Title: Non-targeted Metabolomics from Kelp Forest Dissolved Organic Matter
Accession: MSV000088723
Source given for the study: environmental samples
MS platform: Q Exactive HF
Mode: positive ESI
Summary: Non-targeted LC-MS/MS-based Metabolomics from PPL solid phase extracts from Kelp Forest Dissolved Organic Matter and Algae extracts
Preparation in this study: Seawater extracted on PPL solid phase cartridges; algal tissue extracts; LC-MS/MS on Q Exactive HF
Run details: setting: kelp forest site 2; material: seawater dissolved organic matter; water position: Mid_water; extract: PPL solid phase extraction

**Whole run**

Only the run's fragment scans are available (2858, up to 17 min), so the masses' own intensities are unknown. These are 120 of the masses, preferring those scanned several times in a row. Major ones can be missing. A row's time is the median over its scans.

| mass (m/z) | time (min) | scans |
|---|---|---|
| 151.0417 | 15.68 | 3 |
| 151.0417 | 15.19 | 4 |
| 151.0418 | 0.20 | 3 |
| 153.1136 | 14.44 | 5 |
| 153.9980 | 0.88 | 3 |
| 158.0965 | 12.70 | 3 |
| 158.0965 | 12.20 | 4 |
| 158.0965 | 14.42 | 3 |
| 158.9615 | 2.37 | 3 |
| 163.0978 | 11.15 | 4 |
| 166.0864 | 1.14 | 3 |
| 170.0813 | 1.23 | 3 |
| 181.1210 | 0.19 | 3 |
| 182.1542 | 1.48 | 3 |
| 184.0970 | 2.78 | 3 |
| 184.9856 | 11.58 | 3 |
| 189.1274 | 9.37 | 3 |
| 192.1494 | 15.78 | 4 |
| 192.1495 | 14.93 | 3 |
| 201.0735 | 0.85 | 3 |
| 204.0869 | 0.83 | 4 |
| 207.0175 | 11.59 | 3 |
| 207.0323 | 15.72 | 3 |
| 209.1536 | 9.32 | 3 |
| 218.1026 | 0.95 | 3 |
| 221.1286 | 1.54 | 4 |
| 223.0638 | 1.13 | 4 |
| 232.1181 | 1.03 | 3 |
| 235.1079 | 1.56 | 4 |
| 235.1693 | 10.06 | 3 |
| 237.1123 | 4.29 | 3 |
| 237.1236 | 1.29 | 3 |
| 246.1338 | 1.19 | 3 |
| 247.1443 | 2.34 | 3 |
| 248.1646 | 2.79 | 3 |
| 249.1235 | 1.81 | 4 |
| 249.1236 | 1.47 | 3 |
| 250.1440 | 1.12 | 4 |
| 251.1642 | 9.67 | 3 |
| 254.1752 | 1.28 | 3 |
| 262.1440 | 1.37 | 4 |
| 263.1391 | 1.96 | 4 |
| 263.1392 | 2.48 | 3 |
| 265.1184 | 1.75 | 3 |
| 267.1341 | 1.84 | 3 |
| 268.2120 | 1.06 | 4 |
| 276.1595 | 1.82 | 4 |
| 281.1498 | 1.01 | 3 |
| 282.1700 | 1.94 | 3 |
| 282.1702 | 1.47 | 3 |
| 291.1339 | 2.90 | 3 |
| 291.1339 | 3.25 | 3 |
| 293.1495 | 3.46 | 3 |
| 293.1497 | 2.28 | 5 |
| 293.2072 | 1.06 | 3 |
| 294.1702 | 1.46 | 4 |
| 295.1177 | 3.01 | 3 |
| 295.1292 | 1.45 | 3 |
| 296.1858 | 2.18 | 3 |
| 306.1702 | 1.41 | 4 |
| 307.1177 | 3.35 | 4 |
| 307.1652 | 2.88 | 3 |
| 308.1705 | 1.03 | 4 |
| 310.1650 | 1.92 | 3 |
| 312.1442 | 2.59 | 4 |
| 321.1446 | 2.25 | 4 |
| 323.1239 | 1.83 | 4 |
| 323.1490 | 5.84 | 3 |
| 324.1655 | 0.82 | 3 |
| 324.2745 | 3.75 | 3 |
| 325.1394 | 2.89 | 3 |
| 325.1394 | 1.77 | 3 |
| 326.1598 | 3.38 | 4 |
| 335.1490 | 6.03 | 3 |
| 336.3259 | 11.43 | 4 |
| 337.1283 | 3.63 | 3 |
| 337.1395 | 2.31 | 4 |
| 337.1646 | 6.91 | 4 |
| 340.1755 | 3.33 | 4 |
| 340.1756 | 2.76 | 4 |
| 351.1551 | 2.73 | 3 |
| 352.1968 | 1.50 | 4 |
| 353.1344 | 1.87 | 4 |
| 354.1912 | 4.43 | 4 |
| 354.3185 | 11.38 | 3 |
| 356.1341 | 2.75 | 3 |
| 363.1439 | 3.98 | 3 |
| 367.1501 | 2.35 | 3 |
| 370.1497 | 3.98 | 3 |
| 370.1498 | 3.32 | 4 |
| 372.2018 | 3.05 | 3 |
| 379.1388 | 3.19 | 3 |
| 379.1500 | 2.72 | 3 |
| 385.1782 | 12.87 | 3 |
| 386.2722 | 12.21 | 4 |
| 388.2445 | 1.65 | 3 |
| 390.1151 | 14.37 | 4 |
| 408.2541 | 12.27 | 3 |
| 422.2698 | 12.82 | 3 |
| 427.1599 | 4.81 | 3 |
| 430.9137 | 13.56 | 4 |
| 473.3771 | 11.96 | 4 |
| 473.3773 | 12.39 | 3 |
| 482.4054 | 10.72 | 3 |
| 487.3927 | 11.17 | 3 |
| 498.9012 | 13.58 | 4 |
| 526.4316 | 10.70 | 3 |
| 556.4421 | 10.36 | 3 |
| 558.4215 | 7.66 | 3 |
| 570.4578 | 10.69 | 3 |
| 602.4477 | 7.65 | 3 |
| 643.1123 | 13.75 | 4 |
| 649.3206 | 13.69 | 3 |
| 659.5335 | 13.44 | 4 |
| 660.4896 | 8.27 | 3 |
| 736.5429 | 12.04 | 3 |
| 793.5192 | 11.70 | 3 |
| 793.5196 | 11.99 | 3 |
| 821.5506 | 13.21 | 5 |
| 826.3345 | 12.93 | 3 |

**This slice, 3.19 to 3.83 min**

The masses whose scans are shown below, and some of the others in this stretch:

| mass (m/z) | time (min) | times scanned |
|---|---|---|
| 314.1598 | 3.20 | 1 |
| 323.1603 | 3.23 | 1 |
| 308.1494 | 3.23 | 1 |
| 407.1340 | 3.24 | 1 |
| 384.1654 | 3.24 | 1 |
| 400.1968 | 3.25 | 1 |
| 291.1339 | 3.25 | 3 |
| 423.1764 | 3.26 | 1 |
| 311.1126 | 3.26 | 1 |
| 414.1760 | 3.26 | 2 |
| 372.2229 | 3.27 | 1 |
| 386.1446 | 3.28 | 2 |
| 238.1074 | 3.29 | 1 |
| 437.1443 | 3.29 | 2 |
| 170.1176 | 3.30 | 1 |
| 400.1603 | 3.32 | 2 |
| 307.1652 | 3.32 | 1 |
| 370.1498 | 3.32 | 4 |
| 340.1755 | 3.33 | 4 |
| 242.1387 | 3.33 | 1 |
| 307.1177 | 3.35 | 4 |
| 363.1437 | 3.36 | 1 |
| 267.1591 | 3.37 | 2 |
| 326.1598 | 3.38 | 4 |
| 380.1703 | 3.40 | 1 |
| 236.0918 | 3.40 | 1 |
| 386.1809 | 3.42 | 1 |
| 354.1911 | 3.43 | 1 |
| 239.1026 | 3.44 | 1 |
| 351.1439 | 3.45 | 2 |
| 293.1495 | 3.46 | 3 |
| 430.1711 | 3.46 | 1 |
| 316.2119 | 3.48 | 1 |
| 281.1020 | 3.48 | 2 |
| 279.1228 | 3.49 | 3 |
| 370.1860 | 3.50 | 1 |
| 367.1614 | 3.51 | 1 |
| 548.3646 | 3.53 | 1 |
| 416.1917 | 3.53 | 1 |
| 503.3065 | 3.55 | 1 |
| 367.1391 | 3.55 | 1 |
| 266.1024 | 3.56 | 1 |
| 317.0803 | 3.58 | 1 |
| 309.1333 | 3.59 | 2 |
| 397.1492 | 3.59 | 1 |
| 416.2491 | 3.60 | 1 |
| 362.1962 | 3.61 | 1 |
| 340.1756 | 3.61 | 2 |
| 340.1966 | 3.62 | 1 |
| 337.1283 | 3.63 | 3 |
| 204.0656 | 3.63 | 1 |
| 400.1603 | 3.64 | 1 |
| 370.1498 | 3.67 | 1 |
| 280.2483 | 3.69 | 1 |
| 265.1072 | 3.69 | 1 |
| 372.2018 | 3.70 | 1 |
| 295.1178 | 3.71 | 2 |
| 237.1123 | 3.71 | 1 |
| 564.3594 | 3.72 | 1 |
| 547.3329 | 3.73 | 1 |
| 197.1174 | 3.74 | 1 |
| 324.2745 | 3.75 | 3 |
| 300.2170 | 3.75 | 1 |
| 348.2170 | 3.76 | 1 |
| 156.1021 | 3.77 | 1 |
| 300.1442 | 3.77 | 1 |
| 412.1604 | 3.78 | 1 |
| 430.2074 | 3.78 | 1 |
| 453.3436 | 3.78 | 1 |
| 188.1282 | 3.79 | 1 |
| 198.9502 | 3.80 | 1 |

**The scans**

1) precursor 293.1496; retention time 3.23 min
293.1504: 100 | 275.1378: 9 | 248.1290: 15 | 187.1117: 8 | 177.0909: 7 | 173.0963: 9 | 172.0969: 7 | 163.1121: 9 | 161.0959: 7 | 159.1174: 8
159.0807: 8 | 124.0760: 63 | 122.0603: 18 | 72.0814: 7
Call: Ion formula probably C15H21N2O4+. Estimated probability 0.84.
Peak assignments:
  293.1504: precursor
  248.1290: C14H18NO3+ (loss of CH3NO)
  187.1117: C13H15O+ (loss of C2H6N2O3)
  177.0909: C11H13O2+ (loss of C4H8N2O2)
  173.0963: C12H13O+ (loss of C3H8N2O3)
  172.0969: C8H14NO3+ (loss of C7H7NO)
  163.1121: C11H15O+ (loss of C4H6N2O3)
  161.0959: C11H13O+ (loss of C4H8N2O3)
  159.1174: C12H15+ (loss of C3H6N2O4)
  159.0807: C11H11O+ (loss of C4H10N2O3)
  124.0760: C7H10NO+ (loss of C8H11NO3)
  122.0603: C7H8NO+ (loss of C8H13NO3)
  72.0814: C4H10N+

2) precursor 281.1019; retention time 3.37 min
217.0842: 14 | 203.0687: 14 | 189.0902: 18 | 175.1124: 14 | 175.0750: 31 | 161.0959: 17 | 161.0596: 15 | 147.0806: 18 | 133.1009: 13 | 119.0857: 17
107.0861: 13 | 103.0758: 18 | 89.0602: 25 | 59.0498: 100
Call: Likely formula C14H16O6 ([M+H]+, ion C14H17O6+). Estimated probability 0.85.
Possible structures for C14H16O6 [M+H]+ (probability):
  CC12OC3(C)C4C(=O)OC1C1(C)OC4(C)C3C(=O)OC21 0.30
  CC12OC3(C)C4OC(=O)C1C1(C)OC4(C)C3C(=O)OC21 0.08
  CC1C(O)C=C2C13CC(OC3=O)C1(O)C(=O)OCC21C 0.07
  CCCC12C(=O)OC(=O)C1C1(CCC)C(=O)OC(=O)C21 0.06
  something else 0.49
Peak assignments:
  175.1124: C12H15O+ (loss of C2H2O5)
  175.0750: C11H11O2+ (loss of C3H6O4)
  161.0959: C11H13O+ (loss of C3H4O5)
  161.0596: C10H9O2+ (loss of C4H8O4)
  147.0806: C10H11O+ (loss of C4H6O5)
  133.1009: C10H13+ (loss of C4H4O6)
  119.0857: C9H11+ (loss of C5H6O6)
  107.0861: C8H11+ (loss of C6H6O6)
  103.0758: C5H11O2+ (loss of C9H6O4)
  89.0602: C4H9O2+ (loss of C10H8O4)
  59.0498: C3H7O+

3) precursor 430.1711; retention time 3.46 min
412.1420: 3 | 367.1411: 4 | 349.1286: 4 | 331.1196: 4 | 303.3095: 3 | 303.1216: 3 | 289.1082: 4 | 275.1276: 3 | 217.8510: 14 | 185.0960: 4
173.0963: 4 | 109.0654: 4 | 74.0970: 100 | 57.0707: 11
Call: Ion formula probably C19H28NO10+. Estimated probability 0.50.
Peak assignments:
  349.1286: C18H21O7+
  289.1082: C16H17O5+
  173.0963: C12H13O+
  109.0654: C7H9O+
  57.0707: C4H9+

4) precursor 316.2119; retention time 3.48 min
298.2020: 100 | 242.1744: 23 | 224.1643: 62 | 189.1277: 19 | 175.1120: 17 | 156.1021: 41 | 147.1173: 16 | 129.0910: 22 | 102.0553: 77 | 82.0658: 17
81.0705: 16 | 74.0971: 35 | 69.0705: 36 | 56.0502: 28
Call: Likely formula C16H29NO5 ([M+H]+, ion C16H30NO5+). Estimated probability 0.84.
Peak assignments:
  298.2020: C16H28NO4+ (loss of H2O)
  224.1643: C13H22NO2+ (loss of C3H8O3)
  189.1277: C13H17O+
  156.1021: C8H14NO2+ (loss of C8H16O3)
  147.1173: C11H15+
  129.0910: C7H13O2+ (loss of C9H17NO3)
  102.0553: C4H8NO2+
  82.0658: C5H8N+
  81.0705: C6H9+
  74.0971: C4H12N+
  69.0705: C5H9+
  56.0502: C3H6N+

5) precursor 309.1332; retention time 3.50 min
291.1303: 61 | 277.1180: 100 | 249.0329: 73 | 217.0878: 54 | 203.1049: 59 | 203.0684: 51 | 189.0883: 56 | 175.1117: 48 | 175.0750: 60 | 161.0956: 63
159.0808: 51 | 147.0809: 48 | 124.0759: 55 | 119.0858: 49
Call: Likely formula C16H20O6 ([M+H]+, ion C16H21O6+). Estimated probability 0.94.
Possible structures for C16H20O6 [M+H]+ (probability):
  Cornexistin, CC=C1CC2=C(C(=O)OC2=O)C(CCC)C(O)C(=O)CC1O 0.14
  something else 0.86
Peak assignments:
  175.1117: C12H15O+ (loss of C4H6O5)
  175.0750: C11H11O2+ (loss of C5H10O4)
  161.0956: C11H13O+ (loss of C5H8O5)
  159.0808: C11H11O+ (loss of C5H10O5)
  147.0809: C10H11O+ (loss of C6H10O5)
  119.0858: C9H11+ (loss of C7H10O6)

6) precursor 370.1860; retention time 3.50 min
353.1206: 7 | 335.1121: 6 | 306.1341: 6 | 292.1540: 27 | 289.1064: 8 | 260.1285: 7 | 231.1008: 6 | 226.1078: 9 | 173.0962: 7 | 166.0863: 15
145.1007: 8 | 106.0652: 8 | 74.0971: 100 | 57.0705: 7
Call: Ion formula probably C18H28NO7+. Estimated probability 0.54.
Peak assignments:
  306.1341: C16H20NO5+
  260.1285: C15H18NO3+
  226.1078: C11H16NO4+ (loss of C7H12O3)
  173.0962: C12H13O+ (loss of C6H15NO6)
  166.0863: C9H12NO2+
  145.1007: C11H13+
  106.0652: C7H8N+
  74.0971: C4H12N+
  57.0705: C4H9+

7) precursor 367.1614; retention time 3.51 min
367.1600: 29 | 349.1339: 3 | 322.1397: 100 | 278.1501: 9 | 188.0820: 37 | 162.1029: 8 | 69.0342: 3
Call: Ion formula probably C16H23N4O6+.

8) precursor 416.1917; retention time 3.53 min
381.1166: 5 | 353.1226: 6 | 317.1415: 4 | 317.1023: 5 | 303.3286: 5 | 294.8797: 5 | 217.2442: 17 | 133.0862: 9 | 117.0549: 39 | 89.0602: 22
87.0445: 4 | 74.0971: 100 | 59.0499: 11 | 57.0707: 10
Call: Ion formula probably C19H30NO9+. Estimated probability 0.54.
Peak assignments:
  317.1023: C17H17O6+
  133.0862: C6H13O3+
  117.0549: C5H9O3+
  89.0602: C4H9O2+
  87.0445: C4H7O2+
  74.0971: C4H12N+
  59.0499: C3H7O+
  57.0707: C4H9+

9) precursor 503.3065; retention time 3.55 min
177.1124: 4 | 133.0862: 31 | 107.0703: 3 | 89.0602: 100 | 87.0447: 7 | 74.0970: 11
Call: [M+H]+ of C22H46O12, probably undecaethylene glycol, OCCOCCOCCOCCOCCOCCOCCOCCOCCOCCOCCO. Estimated probability 0.85. Likely class: Organooxygen compounds.
Possible structures for C22H46O12 [M+H]+ (probability):
  undecaethylene glycol, OCCOCCOCCOCCOCCOCCOCCOCCOCCOCCOCCO 0.85
  something else 0.15
Peak assignments:
  133.0862: C6H13O3+ (piece *CCOCCOCCO)
  89.0602: C4H9O2+ (piece *CCOCCO)
  87.0447: C4H7O2+

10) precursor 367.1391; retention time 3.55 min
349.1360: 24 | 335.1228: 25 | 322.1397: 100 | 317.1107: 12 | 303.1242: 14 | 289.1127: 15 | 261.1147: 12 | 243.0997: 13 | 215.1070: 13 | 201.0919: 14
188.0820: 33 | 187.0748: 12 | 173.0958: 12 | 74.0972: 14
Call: Composition C18H23O8+; not identified further. A better scan would help confirm this.

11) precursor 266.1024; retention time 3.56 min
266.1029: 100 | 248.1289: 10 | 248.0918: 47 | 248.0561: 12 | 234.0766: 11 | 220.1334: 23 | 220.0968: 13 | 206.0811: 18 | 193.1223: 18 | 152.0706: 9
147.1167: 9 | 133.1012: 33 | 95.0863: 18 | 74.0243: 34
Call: Ion formula probably C13H16NO5+. Estimated probability 0.90.
Possible structures for C13H15NO5 [M+H]+ (probability):
  CC12C=CC3(O1)C(C(=O)N1CCCOC13)C2C(=O)O 0.10
  something else 0.90
Peak assignments:
  266.1029: precursor
  248.0918: C13H14NO4+ (loss of H2O)
  234.0766: C12H12NO4+ (loss of CH4O)
  220.0968: C12H14NO3+ (loss of CH2O2)
  206.0811: C11H12NO3+ (loss of C2H4O2)
  152.0706: C8H10NO2+ (loss of C5H6O3)
  147.1167: C11H15+ (loss of C2HNO5)
  133.1012: C10H13+ (loss of C3H3NO5)
  95.0863: C7H11+ (loss of C6H5NO5)
  74.0243: C2H4NO2+ (loss of C11H12O3)

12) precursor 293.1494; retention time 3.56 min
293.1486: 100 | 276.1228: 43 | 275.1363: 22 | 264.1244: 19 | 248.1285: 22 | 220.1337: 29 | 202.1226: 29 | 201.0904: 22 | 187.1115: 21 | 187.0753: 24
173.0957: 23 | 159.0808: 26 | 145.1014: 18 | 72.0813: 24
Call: Mass differences fit NH3 to 276.1228, CH3NO to 248.1285. Fragments with one fitting formula: 145.1014 C11H13+, 72.0813 C4H10N+.

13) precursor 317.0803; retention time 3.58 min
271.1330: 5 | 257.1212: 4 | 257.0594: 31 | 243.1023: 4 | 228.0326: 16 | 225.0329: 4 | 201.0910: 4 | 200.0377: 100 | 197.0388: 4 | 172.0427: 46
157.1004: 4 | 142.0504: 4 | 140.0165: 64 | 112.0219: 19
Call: Likely formula C12H16N2O6S ([M+H]+, ion C12H17N2O6S+). Estimated probability 0.88. Likely class: Carboxylic acids and derivatives.
Peak assignments:
  257.0594: C10H13N2O4S+ (loss of C2H4O2)
  228.0326: C9H10NO4S+ (loss of C3H7NO2)
  225.0329: C9H9N2O3S+ (loss of C3H8O3)
  200.0377: C8H10NO3S+ (loss of C4H7NO3)
  197.0388: C8H9N2O2S+ (loss of C4H8O4)
  172.0427: C7H10NO2S+ (loss of C5H7NO4)
  142.0504: C6H8NO3+ (loss of C6H9NO3S)
  140.0165: C6H6NOS+ (loss of C6H11NO5)
  112.0219: C5H6NS+

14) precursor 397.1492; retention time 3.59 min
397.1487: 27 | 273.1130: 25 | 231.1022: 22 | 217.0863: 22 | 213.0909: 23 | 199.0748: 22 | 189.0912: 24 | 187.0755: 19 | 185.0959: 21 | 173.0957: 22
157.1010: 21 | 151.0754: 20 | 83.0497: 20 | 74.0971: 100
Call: Likely formula C19H24O9 ([M+H]+, ion C19H25O9+). Estimated probability 0.84.
Peak assignments:
  397.1487: precursor
  273.1130: C16H17O4+ (loss of C3H8O5)
  231.1022: C14H15O3+ (loss of C5H10O6)
  217.0863: C13H13O3+ (loss of C6H12O6)
  213.0909: C14H13O2+ (loss of C5H12O7)
  189.0912: C12H13O2+
  187.0755: C12H11O2+
  185.0959: C13H13O+
  173.0957: C12H13O+
  157.1010: C12H13+
  151.0754: C9H11O2+
  83.0497: C5H7O+

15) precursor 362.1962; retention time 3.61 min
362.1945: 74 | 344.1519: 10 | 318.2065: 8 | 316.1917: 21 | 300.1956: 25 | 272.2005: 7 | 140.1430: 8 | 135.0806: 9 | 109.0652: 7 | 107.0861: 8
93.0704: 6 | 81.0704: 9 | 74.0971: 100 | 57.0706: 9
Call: Tentative formulas, best first: C20H28NO5+ 0.92. If right, neutral C20H27NO5, [M+H]+. Under C20H28NO5+: assigned product ions: 318.2065 C19H28NO3+, 316.1917 C19H26NO3+, 140.1430 C9H18N+, 135.0806 C9H11O+, 109.0652 C7H9O+, 107.0861 C8H11+, 93.0704 C7H9+, 81.0704 C6H9+, 74.0971 C4H12N+, 57.0706 C4H9+. Mass differences fit CH2O2 to 316.1917.

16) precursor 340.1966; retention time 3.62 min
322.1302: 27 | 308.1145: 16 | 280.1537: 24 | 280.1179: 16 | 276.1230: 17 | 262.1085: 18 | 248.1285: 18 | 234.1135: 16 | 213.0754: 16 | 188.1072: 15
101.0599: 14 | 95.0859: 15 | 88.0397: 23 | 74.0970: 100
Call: Tentative formulas, best first: C14H30NO8+ 0.17. Fragments with one fitting formula: 101.0599 C5H9O2+, 95.0859 C7H11+, 88.0397 C3H6NO2+, 74.0970 C4H12N+.

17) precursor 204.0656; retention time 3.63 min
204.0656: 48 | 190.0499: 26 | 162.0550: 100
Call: Likely formula C11H9NO3 ([M+H]+, ion C11H10NO3+). Estimated probability 0.73.
Peak assignments:
  204.0656: precursor
  190.0499: C10H8NO3+ (loss of CH2)
  162.0550: C9H8NO2+ (loss of C2H2O)

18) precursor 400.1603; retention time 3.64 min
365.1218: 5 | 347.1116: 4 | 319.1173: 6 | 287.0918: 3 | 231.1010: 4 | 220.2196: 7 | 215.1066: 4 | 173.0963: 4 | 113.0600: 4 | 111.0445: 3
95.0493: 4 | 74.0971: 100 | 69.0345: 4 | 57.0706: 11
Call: Ion formula probably C18H26NO9+. A better scan would help confirm this. Estimated probability 0.80.
Peak assignments:
  74.0971: C4H12N+
  57.0706: C4H9+

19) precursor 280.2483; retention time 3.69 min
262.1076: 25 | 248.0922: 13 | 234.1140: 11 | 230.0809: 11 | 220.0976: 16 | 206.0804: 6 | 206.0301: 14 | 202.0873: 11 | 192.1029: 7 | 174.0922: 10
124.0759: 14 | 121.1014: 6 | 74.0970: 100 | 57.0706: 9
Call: Fragments with one fitting formula: 74.0970 C4H12N+.

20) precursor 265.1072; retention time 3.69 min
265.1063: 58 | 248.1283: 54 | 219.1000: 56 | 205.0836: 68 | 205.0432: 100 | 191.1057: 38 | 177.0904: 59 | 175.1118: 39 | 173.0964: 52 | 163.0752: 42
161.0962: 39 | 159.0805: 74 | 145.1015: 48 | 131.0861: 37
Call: Composition C14H17O5+; not identified further. Estimated probability 0.99.
Peak assignments:
  265.1063: precursor
  175.1118: C12H15O+ (loss of C2H2O4)
  173.0964: C12H13O+ (loss of C2H4O4)
  163.0752: C10H11O2+ (loss of C4H6O3)
  161.0962: C11H13O+ (loss of C3H4O4)
  159.0805: C11H11O+ (loss of C3H6O4)
  145.1015: C11H13+ (loss of C3H4O5)
  131.0861: C10H11+ (loss of C4H6O5)

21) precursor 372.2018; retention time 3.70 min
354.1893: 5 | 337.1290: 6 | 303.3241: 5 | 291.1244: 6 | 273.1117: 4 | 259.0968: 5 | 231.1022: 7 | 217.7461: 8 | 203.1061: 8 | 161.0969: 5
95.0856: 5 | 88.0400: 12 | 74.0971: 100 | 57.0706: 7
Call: Ion formula probably C18H30NO7+. Estimated probability 0.59.
Peak assignments:
  291.1244: C16H19O5+
  259.0968: C15H15O4+
  161.0969: C11H13O+
  95.0856: C7H11+
  88.0400: C3H6NO2+
  74.0971: C4H12N+
  57.0706: C4H9+

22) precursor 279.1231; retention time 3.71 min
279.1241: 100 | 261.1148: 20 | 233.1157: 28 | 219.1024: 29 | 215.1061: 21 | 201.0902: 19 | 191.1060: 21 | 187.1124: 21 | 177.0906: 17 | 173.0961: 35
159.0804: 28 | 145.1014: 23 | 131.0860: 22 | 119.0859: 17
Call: Composition C15H19O5+; not identified further. Estimated probability 1.00.
Peak assignments:
  279.1241: precursor
  219.1024: C13H15O3+ (loss of C2H4O2)
  187.1124: C13H15O+ (loss of C2H4O4)
  177.0906: C11H13O2+ (loss of C4H6O3)
  173.0961: C12H13O+ (loss of C3H6O4)
  159.0804: C11H11O+ (loss of C4H8O4)
  145.1014: C11H13+ (loss of C4H6O5)
  131.0860: C10H11+ (loss of C5H8O5)
  119.0859: C9H11+ (loss of C6H8O5)

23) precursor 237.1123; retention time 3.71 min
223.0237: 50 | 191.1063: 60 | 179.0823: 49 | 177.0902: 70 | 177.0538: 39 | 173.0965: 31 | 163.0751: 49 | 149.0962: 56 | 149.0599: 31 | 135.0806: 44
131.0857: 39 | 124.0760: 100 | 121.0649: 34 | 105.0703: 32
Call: Mass differences fit CH2O2 to 191.1063, CH2O2 + H2O to 173.0965, C5H8O4 to 105.0703. Fragments with one fitting formula: 149.0962 C10H13O+, 135.0806 C9H11O+, 131.0857 C10H11+, 121.0649 C8H9O+, 105.0703 C8H9+.

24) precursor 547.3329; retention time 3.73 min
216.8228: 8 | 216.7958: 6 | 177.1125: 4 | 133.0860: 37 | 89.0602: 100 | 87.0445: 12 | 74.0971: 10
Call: [M+H]+ of C24H50O13, probably dodecaethylene glycol, OCCOCCOCCOCCOCCOCCOCCOCCOCCOCCOCCOCCO. Estimated probability 0.82. Likely class: Organooxygen compounds.
Possible structures for C24H50O13 [M+H]+ (probability):
  dodecaethylene glycol, OCCOCCOCCOCCOCCOCCOCCOCCOCCOCCOCCOCCO 0.82
  something else 0.18
Peak assignments:
  133.0860: C6H13O3+ (piece *CCOCCOCCO)
  89.0602: C4H9O2+ (piece *CCOCCO)
  87.0445: C4H7O2+

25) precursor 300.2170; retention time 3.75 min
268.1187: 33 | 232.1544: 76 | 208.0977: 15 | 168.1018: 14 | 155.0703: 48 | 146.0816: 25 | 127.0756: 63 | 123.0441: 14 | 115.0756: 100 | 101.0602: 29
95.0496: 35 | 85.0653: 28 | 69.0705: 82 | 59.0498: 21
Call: Ion formula probably C16H30NO4+. Estimated probability 0.72.
Peak assignments:
  232.1544: C11H22NO4+ (loss of C5H8)
  168.1018: C9H14NO2+ (loss of C7H16O2)
  155.0703: C8H11O3+ (loss of C8H19NO)
  146.0816: C6H12NO3+ (loss of C10H18O)
  127.0756: C7H11O2+ (loss of C9H19NO2)
  123.0441: C7H7O2+
  115.0756: C6H11O2+ (loss of C10H19NO2)
  101.0602: C5H9O2+ (loss of C11H21NO2)
  95.0496: C6H7O+
  85.0653: C5H9O+
  69.0705: C5H9+
  59.0498: C3H7O+

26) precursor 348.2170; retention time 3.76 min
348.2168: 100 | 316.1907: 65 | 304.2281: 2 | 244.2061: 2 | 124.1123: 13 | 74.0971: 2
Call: Likely formula C20H29NO4 ([M+H]+, ion C20H30NO4+). Estimated probability 0.87.
Peak assignments:
  348.2168: precursor
  316.1907: C19H26NO3+ (loss of CH4O)
  124.1123: C8H14N+

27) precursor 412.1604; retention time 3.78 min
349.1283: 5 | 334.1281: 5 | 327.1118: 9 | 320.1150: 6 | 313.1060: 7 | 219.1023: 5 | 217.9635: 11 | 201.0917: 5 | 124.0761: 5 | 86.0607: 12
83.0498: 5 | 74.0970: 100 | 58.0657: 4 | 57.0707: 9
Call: Ion formula probably C19H26NO9+. Estimated probability 0.66.
Peak assignments:
  349.1283: C18H21O7+ (loss of CH5NO2)
  219.1023: C13H15O3+ (loss of C6H11NO6)
  201.0917: C13H13O2+
  124.0761: C7H10NO+
  86.0607: C4H8NO+
  83.0498: C5H7O+
  74.0970: C4H12N+
  58.0657: C3H8N+
  57.0707: C4H9+

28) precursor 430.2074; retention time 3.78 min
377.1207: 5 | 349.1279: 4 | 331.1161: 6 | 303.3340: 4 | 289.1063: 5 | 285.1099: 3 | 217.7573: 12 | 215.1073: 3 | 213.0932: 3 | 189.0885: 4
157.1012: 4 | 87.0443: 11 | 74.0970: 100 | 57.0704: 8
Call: Fragments with one fitting formula: 87.0443 C4H7O2+, 74.0970 C4H12N+, 57.0704 C4H9+.

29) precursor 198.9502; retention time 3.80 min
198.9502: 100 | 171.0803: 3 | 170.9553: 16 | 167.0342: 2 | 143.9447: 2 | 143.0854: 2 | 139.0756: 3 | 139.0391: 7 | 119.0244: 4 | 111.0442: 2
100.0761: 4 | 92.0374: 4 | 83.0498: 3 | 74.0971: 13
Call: Mass differences fit CO to 170.9553.

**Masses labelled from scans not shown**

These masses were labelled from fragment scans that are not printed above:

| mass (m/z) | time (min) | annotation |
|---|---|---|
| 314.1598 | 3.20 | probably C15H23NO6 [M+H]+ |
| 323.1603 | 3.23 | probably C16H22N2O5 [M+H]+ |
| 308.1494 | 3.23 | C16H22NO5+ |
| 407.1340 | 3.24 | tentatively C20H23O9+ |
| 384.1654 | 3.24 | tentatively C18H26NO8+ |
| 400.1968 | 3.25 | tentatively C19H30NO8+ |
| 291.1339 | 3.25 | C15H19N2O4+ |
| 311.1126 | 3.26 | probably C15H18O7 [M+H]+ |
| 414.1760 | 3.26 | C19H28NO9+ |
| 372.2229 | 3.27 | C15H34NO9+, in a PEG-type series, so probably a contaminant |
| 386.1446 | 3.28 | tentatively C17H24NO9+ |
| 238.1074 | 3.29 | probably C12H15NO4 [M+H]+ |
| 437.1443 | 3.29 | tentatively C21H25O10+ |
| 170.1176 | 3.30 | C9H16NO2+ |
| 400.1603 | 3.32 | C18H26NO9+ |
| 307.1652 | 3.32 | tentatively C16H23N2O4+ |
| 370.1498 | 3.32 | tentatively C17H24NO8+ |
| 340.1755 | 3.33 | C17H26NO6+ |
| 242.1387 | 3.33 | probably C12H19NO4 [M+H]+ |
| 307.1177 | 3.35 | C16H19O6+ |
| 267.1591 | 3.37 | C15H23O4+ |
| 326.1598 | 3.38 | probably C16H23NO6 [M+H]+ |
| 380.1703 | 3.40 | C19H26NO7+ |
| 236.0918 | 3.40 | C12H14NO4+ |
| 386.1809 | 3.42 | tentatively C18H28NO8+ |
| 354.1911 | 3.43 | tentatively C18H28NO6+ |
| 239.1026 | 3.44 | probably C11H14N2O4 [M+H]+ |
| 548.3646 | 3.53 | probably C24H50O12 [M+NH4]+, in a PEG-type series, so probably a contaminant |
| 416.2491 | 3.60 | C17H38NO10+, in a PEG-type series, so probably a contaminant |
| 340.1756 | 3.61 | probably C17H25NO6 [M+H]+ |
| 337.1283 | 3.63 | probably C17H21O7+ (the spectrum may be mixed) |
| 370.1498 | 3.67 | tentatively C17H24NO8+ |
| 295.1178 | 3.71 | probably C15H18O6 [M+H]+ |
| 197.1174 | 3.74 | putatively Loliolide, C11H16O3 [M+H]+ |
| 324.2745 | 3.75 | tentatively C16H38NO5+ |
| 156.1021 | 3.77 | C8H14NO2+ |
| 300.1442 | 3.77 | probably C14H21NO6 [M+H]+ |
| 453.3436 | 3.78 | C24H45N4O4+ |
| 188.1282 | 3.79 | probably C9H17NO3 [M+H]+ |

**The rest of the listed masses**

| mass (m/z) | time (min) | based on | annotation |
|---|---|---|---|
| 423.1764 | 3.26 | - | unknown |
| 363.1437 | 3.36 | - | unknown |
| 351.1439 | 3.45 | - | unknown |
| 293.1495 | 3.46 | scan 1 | tentatively C15H21N2O4+ |
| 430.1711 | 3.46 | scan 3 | tentatively C19H28NO10+ |
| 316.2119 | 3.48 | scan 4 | probably C16H29NO5 [M+H]+ |
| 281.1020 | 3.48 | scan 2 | probably C14H16O6 [M+H]+ |
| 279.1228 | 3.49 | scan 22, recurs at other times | C15H19O5+ (perhaps background, or a peak's tail) |
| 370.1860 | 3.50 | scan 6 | tentatively C18H28NO7+ |
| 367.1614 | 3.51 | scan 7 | tentatively C16H23N4O6+ |
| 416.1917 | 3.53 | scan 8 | tentatively C19H30NO9+ |
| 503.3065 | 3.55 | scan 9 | likely undecaethylene glycol, C22H46O12 [M+H]+, usually a lab contaminant |
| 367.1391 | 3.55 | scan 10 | probably C18H23O8+ |
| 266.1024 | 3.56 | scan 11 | tentatively C13H16NO5+ |
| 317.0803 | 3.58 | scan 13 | probably C12H16N2O6S [M+H]+ |
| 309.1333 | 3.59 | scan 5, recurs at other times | probably C16H20O6 [M+H]+ (perhaps background, or a peak's tail) |
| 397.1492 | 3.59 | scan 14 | probably C19H24O9 [M+H]+ |
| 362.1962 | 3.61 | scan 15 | unknown |
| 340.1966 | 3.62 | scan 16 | unknown |
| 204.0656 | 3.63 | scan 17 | probably C11H9NO3 [M+H]+ |
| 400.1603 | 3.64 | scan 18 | tentatively C18H26NO9+ |
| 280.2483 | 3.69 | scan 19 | unknown |
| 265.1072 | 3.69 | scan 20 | C14H17O5+ |
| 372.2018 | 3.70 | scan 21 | tentatively C18H30NO7+ |
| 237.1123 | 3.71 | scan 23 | unknown |
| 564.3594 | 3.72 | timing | probably [M+NH4]+ of the molecule that gives 547.3329 (likely dodecaethylene glycol), usually a lab contaminant |
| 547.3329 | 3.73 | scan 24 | likely dodecaethylene glycol, C24H50O13 [M+H]+, usually a lab contaminant |
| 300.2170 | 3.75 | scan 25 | tentatively C16H30NO4+ |
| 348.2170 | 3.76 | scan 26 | probably C20H29NO4 [M+H]+ |
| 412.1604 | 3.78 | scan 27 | tentatively C19H26NO9+ |
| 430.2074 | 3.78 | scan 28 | unknown |
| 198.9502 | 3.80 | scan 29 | unknown |

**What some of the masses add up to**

- At 3.73 min, 2 masses probably come from one molecule, likely dodecaethylene glycol (C24H50O13), usually a lab contaminant: 547.3329 [M+H]+ and 564.3594 [M+NH4]+.